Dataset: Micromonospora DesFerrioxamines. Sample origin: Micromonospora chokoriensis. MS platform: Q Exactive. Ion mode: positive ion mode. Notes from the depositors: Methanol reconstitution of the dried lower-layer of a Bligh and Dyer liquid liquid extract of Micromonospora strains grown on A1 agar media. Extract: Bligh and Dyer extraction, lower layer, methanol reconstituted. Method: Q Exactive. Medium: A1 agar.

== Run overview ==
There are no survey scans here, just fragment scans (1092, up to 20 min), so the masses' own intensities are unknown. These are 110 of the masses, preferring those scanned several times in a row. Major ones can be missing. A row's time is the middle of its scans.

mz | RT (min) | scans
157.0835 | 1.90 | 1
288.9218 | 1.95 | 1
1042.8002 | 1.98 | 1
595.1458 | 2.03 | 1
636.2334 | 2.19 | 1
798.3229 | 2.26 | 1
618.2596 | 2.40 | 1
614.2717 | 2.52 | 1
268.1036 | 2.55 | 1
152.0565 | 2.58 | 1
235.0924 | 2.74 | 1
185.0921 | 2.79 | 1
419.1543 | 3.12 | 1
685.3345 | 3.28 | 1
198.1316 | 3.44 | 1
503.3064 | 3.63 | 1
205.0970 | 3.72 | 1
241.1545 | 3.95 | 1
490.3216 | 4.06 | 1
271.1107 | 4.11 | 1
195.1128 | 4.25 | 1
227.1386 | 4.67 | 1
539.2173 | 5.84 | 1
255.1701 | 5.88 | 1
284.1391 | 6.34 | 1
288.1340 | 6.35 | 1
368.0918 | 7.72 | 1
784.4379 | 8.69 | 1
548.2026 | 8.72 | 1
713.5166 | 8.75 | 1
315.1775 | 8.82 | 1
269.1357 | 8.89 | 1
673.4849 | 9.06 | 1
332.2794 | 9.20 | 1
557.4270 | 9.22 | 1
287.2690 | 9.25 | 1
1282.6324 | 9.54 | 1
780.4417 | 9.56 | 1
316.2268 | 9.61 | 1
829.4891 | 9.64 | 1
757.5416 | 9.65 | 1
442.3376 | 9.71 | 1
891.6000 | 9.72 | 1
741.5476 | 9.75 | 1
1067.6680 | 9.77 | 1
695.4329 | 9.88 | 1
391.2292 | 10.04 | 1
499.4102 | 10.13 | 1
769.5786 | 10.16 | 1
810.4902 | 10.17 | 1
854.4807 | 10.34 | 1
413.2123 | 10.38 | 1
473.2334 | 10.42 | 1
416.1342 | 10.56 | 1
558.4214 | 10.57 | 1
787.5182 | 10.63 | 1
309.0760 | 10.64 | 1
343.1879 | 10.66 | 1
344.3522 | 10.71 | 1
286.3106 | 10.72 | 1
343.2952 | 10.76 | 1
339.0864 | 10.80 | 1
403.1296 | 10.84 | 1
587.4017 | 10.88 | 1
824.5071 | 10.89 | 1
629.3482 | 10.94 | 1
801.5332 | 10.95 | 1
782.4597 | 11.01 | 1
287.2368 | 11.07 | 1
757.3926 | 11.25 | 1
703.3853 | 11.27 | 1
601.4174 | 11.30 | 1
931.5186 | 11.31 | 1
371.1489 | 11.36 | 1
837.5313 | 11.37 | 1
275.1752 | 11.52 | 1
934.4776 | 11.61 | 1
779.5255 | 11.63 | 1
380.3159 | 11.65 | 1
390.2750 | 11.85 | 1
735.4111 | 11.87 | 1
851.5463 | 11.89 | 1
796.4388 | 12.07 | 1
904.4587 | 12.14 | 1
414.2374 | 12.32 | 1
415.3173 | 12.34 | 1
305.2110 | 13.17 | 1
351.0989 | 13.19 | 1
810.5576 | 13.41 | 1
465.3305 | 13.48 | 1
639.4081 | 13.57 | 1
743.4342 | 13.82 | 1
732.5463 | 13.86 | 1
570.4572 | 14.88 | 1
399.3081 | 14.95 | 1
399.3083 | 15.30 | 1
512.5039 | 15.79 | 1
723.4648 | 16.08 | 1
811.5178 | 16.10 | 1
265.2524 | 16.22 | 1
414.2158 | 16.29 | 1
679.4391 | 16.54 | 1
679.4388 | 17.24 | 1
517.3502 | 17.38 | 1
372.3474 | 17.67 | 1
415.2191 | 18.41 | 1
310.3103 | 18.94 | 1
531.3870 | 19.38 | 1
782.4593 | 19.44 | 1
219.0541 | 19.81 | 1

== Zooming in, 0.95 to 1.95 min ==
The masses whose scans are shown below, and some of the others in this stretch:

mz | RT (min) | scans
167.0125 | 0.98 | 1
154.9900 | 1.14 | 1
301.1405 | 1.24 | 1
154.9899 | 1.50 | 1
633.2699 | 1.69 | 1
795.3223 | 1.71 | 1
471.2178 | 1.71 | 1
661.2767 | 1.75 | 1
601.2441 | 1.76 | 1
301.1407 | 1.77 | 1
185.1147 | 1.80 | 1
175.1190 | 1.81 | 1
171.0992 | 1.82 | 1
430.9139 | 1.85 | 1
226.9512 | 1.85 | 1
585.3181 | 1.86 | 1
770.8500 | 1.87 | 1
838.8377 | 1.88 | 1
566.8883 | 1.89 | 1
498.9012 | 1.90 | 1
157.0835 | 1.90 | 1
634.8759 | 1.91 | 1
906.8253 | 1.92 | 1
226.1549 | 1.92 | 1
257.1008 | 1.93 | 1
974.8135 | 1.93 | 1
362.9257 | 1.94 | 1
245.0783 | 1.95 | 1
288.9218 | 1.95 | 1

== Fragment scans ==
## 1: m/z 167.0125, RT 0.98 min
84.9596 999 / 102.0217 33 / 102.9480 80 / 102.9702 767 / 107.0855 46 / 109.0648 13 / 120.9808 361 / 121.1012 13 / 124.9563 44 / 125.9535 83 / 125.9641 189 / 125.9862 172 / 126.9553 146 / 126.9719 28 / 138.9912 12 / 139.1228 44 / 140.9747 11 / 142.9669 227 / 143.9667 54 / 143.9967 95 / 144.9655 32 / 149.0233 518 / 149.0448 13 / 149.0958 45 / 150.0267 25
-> Likely inorganic or metal-containing ion. Estimated probability 0.80.

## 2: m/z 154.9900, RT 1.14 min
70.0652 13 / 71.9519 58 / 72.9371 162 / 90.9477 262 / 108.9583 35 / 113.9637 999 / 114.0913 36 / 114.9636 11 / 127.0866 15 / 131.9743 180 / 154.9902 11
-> Likely inorganic or metal-containing ion. Estimated probability 0.80.

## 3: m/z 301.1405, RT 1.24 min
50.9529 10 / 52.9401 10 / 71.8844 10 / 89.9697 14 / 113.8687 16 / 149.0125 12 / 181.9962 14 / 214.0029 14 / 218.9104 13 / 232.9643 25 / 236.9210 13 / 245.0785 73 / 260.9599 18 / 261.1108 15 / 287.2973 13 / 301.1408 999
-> Ion C16H22NaO4+, likely [M+Na]+ of C16H22O4; structure open.

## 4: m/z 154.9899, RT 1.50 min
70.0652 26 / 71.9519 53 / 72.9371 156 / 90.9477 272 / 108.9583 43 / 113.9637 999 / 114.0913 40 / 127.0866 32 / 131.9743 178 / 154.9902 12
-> Likely inorganic or metal-containing ion. Estimated probability 0.80.

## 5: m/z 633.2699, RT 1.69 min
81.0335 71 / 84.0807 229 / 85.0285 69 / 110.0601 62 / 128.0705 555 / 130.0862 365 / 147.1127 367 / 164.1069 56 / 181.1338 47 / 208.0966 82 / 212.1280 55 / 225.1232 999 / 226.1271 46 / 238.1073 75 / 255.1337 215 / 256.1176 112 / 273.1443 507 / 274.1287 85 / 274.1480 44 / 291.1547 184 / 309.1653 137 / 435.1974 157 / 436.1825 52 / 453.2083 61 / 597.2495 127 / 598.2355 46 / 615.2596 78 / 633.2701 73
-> Ion C24H45N2O17+, likely [M+H]+ of C24H44N2O17; structure open. Estimated probability 0.89.
Annotated peaks:
- 633.2701 C24H45N2O17+ precursor
- 615.2596 C24H43N2O16+ (loss of H2O)
- 598.2355 C24H40NO16+ (loss of H2O + NH3)
- 597.2495 C24H41N2O15+ (loss of 2 H2O)
- 453.2083 C18H33N2O11+
- 436.1825 C18H30NO11+
- 435.1974 C18H31N2O10+
- 309.1653 C12H25N2O7+
- 291.1547 C12H23N2O6+
- 274.1287 C12H20NO6+
- 273.1443 C12H21N2O5+
- 256.1176 C12H18NO5+
- 255.1337 C12H19N2O4+
- 238.1073 C12H16NO4+
- 225.1232 C11H17N2O3+
- 212.1280 C11H18NO3+
- 208.0966 C11H14NO3+
- 181.1338 C10H17N2O+
- 164.1069 C10H14NO+
- 147.1127 C6H15N2O2+
- 130.0862 C6H12NO2+
- 128.0705 C6H10NO2+
- 110.0601 C6H8NO+
- 85.0285 C4H5O2+
- 84.0807 C5H10N+
- 81.0335 C5H5O+

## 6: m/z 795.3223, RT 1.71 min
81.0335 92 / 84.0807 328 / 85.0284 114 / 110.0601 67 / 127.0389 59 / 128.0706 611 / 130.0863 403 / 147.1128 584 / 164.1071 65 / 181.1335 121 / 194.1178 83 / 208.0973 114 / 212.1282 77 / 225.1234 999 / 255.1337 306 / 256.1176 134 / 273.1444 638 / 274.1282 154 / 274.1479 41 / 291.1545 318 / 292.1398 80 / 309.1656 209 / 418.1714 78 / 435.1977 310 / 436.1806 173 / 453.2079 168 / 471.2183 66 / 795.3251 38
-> Low-mass fragments fit 164.1071 C10H14NO+, 147.1128 C6H15N2O2+, 130.0863 C6H12NO2+, 128.0706 C6H10NO2+, 127.0389 C6H7O3+, 110.0601 C6H8NO+, 85.0284 C4H5O2+, 84.0807 C5H10N+, 81.0335 C5H5O+.

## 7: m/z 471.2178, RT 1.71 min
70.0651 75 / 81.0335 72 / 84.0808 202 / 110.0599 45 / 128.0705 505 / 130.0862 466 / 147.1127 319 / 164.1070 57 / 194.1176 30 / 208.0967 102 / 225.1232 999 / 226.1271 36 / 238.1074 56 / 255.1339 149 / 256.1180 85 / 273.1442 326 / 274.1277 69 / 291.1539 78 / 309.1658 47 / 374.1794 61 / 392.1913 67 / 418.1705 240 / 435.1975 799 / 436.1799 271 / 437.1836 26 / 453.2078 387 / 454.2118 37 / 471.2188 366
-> The ion is C18H35N2O12+. Estimated probability 0.99.
Annotated peaks:
- 471.2188 C18H35N2O12+ precursor
- 453.2078 C18H33N2O11+ (loss of H2O)
- 436.1799 C18H30NO11+ (loss of H2O + NH3)
- 435.1975 C18H31N2O10+ (loss of 2 H2O)
- 418.1705 C18H28NO10+ (loss of 2 H2O + NH3)
- 392.1913 C17H30NO9+ (loss of CH5NO3)
- 374.1794 C17H28NO8+
- 309.1658 C12H25N2O7+
- 291.1539 C12H23N2O6+
- 274.1277 C12H20NO6+
- 273.1442 C12H21N2O5+
- 256.1180 C12H18NO5+
- 255.1339 C12H19N2O4+
- 238.1074 C12H16NO4+
- 225.1232 C11H17N2O3+
- 208.0967 C11H14NO3+
- 164.1070 C10H14NO+
- 147.1127 C6H15N2O2+
- 130.0862 C6H12NO2+
- 128.0705 C6H10NO2+
- 110.0599 C6H8NO+
- 84.0808 C5H10N+
- 81.0335 C5H5O+
- 70.0651 C4H8N+

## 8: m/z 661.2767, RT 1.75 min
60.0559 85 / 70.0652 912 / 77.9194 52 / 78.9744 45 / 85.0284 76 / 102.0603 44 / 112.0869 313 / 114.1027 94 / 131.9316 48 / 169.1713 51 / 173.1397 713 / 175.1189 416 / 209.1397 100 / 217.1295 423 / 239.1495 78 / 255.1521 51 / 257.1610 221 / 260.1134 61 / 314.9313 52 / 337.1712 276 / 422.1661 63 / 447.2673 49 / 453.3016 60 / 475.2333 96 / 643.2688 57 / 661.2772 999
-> Losses from the precursor: C12H20O10 to 337.1712. Ranked ion formulas (unconfirmed): C24H45N4O17+, score 0.58; C37H37N6O6+, score 0.20. Top candidate: [M+H]+ of C24H44N4O17. If C24H45N4O17+: peaks explained: 643.2688 C24H43N4O16+, 447.2673 C16H39N4O10+, 422.1661 C17H28NO11+, 260.1134 C11H18NO6+, 257.1610 C11H21N4O3+, 217.1295 C8H17N4O3+, 209.1397 C10H17N4O+, 175.1189 C6H15N4O2+, 173.1397 C7H17N4O+, 114.1027 C5H12N3+, 112.0869 C5H10N3+, 85.0284 C4H5O2+, 70.0652 C4H8N+.

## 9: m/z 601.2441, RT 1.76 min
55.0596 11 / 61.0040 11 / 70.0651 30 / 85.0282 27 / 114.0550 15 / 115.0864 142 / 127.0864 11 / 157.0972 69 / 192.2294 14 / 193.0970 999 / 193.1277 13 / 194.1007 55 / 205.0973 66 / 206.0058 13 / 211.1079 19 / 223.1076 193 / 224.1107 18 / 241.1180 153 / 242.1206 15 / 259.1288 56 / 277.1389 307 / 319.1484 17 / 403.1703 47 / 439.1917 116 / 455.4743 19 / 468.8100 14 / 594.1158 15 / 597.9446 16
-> Losses from the precursor: C6H10O5 to 439.1917, C12H20O10 to 277.1389. Low-mass fragments fit 157.0972 C7H13N2O2+, 115.0864 C5H11N2O+.

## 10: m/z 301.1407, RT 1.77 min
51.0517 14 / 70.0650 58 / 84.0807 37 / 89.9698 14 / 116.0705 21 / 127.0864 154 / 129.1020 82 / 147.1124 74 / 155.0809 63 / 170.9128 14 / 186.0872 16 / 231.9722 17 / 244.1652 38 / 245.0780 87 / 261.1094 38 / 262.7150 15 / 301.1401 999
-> Tentative composition C14H17N6O2+. Estimated probability 0.62.
Structure candidates for C14H16N6O2 [M+H]+, most likely first:
- CC1(C)NC(=O)N(CCn2nnc(-c3ccccc3)n2)C1=O (0.10)
- none of these (0.90)
Annotated peaks:
- 301.1401 C14H17N6O2+ precursor
- 261.1094 C11H13N6O2+ (loss of C3H4)
- 245.0780 C10H9N6O2+ (loss of C4H8)
- 155.0809 C7H11N2O2+
- 129.1020 C6H13N2O+
- 127.0864 C6H11N2O+
- 116.0705 C5H10NO2+
- 84.0807 C5H10N+
- 70.0650 C4H8N+

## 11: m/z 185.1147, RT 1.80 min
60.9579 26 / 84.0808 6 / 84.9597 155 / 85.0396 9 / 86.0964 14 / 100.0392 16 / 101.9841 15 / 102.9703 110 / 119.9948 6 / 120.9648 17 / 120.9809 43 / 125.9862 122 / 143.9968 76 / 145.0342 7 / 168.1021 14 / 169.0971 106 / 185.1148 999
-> Low-mass fragments fit 169.0971 C8H13N2O2+.

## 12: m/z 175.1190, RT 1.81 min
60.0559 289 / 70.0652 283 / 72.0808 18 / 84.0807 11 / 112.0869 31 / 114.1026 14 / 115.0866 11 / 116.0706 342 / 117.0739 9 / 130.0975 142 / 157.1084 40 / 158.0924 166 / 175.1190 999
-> Level 2: Arginine | C6H14N4O2 | [M+H]+ | N=C(N)NCCCC(N)C(=O)O. Class: Carboxylic acids and derivatives.
Annotated peaks:
- 175.1190 C6H15N4O2+ precursor
- 158.0924 C6H12N3O2+ (loss of NH3)
- 157.1084 C6H13N4O+ (loss of H2O)
- 130.0975 C5H12N3O+ (loss of CH3NO)
- 116.0706 C5H10NO2+ (piece *CCCC(N)C(=O)O)
- 115.0866 C5H11N2O+ (loss of CH4N2O)
- 114.1026 C5H12N3+ (loss of CH3NO2)
- 112.0869 C5H10N3+ (loss of CH5NO2)
- 72.0808 C4H10N+
- 70.0652 C4H8N+

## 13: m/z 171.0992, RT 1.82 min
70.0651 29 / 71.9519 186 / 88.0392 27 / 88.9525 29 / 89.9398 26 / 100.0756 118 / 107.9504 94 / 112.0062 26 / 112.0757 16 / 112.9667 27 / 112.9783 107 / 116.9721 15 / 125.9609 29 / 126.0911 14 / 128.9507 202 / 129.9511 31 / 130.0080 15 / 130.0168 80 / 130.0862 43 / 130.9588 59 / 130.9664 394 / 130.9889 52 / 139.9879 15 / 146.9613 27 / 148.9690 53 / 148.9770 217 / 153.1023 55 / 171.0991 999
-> Likely inorganic or metal-containing ion. A better scan would help confirm this. Estimated probability 0.78.

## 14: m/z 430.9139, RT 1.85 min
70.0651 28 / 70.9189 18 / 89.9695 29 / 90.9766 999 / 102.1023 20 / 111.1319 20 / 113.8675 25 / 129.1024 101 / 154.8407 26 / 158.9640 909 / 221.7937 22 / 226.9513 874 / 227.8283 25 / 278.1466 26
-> Likely salt cluster ion. Estimated probability 0.84.

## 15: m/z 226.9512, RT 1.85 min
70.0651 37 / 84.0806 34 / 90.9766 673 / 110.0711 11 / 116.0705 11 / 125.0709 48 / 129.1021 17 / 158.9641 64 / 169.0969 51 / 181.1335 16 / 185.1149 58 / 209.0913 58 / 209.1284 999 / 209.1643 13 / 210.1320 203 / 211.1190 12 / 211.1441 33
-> Likely salt cluster ion. Estimated probability 0.94.

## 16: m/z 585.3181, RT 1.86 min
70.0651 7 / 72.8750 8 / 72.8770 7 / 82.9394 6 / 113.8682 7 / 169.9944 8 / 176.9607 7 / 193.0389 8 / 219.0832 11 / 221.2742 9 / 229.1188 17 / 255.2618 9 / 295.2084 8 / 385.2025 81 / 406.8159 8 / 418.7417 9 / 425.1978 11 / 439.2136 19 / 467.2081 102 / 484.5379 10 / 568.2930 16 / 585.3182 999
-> Tentative composition C33H41N6O4+. Estimated probability 0.55.
Annotated peaks:
- 585.3182 C33H41N6O4+ precursor
- 568.2930 C33H38N5O4+ (loss of NH3)
- 467.2081 C28H27N4O3+
- 439.2136 C27H27N4O2+
- 425.1978 C26H25N4O2+
- 385.2025 C24H25N4O+
- 295.2084 C10H27N6O4+
- 70.0651 C4H8N+

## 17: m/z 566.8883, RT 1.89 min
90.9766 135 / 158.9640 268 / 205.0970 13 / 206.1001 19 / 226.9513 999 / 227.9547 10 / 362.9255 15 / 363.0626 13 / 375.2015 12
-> Likely salt cluster ion. Estimated probability 0.80.

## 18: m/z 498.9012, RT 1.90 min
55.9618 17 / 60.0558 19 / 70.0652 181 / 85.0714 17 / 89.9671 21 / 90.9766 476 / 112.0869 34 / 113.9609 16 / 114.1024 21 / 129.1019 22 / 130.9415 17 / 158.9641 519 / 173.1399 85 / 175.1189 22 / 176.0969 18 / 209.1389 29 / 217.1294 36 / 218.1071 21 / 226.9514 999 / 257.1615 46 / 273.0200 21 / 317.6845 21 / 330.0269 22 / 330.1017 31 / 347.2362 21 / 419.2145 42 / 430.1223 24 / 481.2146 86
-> Likely salt cluster ion. Estimated probability 0.96.

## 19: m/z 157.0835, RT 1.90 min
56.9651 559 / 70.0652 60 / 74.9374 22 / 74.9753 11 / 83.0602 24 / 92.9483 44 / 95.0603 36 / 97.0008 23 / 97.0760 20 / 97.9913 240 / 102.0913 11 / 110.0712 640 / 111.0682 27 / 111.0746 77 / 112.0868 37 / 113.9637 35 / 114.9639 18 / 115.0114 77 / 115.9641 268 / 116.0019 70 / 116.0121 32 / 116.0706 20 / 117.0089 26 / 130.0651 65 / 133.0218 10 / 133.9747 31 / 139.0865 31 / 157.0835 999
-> Low-mass fragments fit 112.0868 C5H10N3+, 110.0712 C5H8N3+, 95.0603 C5H7N2+.

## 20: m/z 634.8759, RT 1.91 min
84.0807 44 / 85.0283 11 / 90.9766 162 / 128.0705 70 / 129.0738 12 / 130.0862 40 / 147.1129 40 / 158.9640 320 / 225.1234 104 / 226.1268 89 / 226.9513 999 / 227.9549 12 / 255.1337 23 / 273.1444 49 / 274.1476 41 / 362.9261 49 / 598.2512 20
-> Likely salt cluster ion. Estimated probability 0.80.

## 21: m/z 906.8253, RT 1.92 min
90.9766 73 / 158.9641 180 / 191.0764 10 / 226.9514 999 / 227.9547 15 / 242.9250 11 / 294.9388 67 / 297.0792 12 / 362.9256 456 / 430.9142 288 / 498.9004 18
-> Likely salt cluster ion. Estimated probability 0.90.

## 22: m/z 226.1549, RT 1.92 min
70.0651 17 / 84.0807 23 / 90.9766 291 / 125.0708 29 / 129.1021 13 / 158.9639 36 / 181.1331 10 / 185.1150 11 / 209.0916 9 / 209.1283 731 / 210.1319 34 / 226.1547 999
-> Ion C11H20N3O2+, likely [M+H]+ of C11H19N3O2; structure open. Estimated probability 0.87.
Structure candidates for C11H19N3O2 [M+H]+, most likely first:
- NCCCCC1NC(=O)C2CCCN2C1=O (0.35)
- none of these (0.65)
Annotated peaks:
- 226.1547 C11H20N3O2+ precursor
- 209.1283 C11H17N2O2+ (loss of NH3)

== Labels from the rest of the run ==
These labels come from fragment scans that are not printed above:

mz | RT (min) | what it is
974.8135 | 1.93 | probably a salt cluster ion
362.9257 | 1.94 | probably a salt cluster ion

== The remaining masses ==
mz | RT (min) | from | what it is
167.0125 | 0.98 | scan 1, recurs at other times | probably an inorganic or metal-containing ion (perhaps background, or a peak's tail)
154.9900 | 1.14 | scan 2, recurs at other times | probably an inorganic or metal-containing ion (perhaps background, or a peak's tail)
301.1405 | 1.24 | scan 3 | probably C16H22O4 [M+Na]+
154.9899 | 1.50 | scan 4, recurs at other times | probably an inorganic or metal-containing ion (perhaps background, or a peak's tail)
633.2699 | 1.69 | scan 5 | probably C24H44N2O17 [M+H]+
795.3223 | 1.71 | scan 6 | unassigned
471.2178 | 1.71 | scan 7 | C18H35N2O12+
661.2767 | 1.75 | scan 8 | unassigned
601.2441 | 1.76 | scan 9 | unassigned
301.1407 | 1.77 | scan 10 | tentatively C14H17N6O2+
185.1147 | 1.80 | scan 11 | unassigned
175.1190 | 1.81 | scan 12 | putatively Arginine, C6H14N4O2 [M+H]+
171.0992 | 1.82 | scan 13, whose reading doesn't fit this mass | unassigned
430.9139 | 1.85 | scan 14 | probably a salt cluster ion
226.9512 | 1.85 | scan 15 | probably a salt cluster ion
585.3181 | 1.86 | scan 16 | tentatively C33H41N6O4+
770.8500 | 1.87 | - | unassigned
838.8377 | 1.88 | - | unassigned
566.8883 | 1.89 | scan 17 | probably a salt cluster ion
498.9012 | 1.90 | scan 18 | probably a salt cluster ion
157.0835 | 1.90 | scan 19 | unassigned
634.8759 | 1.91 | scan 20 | probably a salt cluster ion
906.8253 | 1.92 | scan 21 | probably a salt cluster ion
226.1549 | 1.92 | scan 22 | probably C11H19N3O2 [M+H]+
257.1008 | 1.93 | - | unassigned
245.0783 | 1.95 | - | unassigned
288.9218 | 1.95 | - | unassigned